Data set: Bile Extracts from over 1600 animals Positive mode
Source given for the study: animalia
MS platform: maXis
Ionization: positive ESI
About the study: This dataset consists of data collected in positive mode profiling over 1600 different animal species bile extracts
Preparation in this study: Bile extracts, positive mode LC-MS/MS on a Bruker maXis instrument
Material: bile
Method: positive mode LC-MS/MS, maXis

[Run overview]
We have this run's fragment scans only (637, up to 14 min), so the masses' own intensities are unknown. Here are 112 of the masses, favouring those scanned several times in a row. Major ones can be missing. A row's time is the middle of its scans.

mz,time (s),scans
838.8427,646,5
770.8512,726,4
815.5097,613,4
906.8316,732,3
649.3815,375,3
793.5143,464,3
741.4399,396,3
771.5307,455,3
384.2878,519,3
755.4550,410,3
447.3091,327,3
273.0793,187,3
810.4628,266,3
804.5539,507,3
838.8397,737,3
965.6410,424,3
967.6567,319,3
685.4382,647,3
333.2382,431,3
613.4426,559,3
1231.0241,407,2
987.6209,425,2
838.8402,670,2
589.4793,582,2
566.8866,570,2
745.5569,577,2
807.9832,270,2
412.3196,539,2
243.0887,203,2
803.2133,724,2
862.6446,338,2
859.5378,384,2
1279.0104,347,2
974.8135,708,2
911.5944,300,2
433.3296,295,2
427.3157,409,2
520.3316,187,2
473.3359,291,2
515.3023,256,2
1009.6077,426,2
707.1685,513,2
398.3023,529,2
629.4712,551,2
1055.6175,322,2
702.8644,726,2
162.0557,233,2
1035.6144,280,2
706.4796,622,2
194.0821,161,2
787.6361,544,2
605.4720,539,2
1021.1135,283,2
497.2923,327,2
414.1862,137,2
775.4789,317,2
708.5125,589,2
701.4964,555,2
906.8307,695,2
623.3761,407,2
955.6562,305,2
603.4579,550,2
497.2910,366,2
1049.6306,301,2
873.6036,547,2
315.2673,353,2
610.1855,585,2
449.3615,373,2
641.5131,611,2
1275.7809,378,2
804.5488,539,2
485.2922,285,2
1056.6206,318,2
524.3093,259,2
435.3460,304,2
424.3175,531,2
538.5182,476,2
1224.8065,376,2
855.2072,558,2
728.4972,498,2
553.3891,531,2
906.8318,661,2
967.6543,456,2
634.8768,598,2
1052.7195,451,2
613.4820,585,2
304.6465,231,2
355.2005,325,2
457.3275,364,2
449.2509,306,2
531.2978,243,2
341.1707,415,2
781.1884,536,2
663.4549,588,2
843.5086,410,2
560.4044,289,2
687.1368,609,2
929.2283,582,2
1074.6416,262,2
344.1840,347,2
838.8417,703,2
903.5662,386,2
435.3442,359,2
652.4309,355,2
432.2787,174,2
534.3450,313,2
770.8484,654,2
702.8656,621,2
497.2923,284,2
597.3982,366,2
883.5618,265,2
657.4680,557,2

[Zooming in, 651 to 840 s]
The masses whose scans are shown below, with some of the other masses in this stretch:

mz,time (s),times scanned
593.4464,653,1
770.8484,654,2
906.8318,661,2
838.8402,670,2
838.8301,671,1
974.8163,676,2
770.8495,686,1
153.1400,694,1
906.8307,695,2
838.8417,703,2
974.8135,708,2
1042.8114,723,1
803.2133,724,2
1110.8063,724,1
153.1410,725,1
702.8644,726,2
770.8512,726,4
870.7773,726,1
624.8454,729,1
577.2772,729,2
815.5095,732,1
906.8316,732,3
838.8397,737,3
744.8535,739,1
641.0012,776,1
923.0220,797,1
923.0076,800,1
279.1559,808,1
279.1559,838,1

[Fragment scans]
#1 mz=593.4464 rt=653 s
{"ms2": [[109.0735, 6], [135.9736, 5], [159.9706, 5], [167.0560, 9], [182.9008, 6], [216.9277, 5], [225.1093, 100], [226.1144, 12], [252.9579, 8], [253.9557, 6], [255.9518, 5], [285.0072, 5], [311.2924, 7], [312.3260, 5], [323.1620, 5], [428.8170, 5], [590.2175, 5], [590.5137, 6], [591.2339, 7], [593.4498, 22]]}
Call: Best ion formula, uncertain: C37H62NaO4+. A better scan would help confirm this. (p = 0.67).
Fragment ions: m/z 225.1093 C10H18NaO4+; m/z 323.1620 C19H24NaO3+; m/z 593.4498 C37H62NaO4+ precursor
Possible structures for C37H62O4 [M+Na]+ (probability): CC(C)CCCC(C)C1CCC2C3CC=C4CC(OC(=O)CCCCCCCCC(=O)O)CCC4(C)C3CCC12C: 0.24; CCC(C)C(=O)OCCCCC(=O)OC1CCC2(C)C(=CCC3C2CCC2(C)C(C(C)CCCC(C)C)CCC32)C1: 0.06; CCCCCCOC(=O)CCC(=O)OC1CCC2(C)C(=CCC3C2CCC2(C)C(C(C)CCCC(C)C)CCC32)C1: 0.04; other: 0.66

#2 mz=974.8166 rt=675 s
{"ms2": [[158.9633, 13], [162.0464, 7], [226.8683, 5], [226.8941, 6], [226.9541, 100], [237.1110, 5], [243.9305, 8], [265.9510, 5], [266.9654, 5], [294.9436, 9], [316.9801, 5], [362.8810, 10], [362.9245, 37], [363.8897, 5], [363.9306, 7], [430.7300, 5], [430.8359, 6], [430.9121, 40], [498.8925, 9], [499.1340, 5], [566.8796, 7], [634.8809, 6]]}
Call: Best ion formula, uncertain: C63H108NO6+. A better scan would help confirm this. Much of the strong signal is not assigned to this ion.

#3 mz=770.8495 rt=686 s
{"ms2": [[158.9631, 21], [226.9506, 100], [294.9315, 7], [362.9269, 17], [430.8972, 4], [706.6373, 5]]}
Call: Likely salt cluster ion. (p = 0.90)

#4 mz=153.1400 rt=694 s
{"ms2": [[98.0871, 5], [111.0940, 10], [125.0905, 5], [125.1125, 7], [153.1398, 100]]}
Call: Ion formula C9H17N2+; adduct and structure open. A better scan would help confirm this.

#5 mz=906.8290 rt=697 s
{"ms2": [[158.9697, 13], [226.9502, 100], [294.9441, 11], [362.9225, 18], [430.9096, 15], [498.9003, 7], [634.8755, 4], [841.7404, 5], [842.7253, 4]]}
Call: Likely salt cluster ion. (p = 0.90)

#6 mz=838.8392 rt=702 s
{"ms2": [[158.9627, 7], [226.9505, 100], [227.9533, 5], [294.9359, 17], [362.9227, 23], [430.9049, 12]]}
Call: Likely salt cluster ion. (p = 0.89)

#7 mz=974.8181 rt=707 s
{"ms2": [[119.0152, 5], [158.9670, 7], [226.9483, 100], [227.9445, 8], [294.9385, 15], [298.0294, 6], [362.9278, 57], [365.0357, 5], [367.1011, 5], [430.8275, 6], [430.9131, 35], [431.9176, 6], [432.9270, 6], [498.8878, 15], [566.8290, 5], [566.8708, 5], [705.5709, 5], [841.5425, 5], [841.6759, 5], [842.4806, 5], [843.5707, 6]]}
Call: Likely salt cluster ion. A better scan would help confirm this. (p = 0.84)

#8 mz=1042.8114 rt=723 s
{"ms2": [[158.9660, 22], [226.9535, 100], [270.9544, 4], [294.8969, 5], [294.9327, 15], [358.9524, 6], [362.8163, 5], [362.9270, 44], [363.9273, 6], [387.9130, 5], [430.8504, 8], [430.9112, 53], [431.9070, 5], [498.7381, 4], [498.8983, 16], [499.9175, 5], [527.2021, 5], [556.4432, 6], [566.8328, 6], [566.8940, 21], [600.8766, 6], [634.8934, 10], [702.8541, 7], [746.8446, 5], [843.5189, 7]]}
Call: Reads as salt cluster ion (C15H11O26F6Na14+). (p = 0.94)

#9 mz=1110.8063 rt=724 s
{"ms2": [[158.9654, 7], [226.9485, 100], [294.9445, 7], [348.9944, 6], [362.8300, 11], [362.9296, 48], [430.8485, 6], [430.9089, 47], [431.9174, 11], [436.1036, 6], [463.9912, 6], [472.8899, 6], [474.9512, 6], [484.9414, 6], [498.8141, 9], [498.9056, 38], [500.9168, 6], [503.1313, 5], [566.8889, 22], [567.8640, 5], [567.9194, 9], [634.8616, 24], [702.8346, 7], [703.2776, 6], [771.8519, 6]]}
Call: Reads as salt cluster ion (C16H12O28F6Na15+). (p = 0.65)

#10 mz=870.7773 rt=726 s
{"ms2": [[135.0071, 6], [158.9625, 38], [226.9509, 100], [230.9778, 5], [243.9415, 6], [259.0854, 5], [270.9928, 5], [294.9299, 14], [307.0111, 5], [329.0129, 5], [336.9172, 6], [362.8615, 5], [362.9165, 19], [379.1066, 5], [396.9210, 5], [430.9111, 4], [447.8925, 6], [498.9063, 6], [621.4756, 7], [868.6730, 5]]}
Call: Reads as salt cluster ion (C9H16O25P2Na9K2+). (p = 0.59)

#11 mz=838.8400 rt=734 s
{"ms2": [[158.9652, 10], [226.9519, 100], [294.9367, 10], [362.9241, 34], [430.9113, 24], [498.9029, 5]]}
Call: Likely salt cluster ion. (p = 0.89)

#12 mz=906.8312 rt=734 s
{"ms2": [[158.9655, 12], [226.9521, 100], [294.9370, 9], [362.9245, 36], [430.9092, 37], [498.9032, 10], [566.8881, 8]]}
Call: Likely salt cluster ion. A better scan would help confirm this. (p = 0.82)

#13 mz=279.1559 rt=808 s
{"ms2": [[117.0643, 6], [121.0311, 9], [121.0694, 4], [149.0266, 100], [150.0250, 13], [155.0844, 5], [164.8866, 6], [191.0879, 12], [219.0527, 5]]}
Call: Best ion formula, uncertain: C16H23O4+. A better scan would help confirm this. Much of the strong signal is not assigned to this ion.

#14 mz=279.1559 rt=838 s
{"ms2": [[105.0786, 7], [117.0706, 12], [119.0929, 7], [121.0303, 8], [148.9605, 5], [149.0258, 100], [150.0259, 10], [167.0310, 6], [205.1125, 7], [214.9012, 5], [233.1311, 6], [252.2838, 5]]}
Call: Ion C16H23O4+, likely [M+H]+ of C16H22O4; structure open. Much of the strong signal is not assigned to this ion.

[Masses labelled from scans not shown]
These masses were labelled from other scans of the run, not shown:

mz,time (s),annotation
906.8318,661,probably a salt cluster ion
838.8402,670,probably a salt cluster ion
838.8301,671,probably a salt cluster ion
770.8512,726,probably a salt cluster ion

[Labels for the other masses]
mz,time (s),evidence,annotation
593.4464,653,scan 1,tentatively C37H62NaO4+
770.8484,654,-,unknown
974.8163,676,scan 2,tentatively C63H108NO6+ (the spectrum may be mixed)
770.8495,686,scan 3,probably a salt cluster ion
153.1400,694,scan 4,probably C9H17N2+
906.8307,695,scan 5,probably a salt cluster ion
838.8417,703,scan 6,probably a salt cluster ion
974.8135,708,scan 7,probably a salt cluster ion
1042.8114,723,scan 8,probably a salt cluster ion
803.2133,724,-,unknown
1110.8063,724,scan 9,probably a salt cluster ion
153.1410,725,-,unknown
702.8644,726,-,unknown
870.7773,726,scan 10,probably a salt cluster ion
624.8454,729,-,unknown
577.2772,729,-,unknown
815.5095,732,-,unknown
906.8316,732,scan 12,probably a salt cluster ion
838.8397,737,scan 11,probably a salt cluster ion
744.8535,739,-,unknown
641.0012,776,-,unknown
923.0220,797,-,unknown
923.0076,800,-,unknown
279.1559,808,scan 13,tentatively C16H23O4+ (the spectrum may be mixed)
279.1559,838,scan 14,probably C16H22O4 [M+H]+ (the spectrum may be mixed)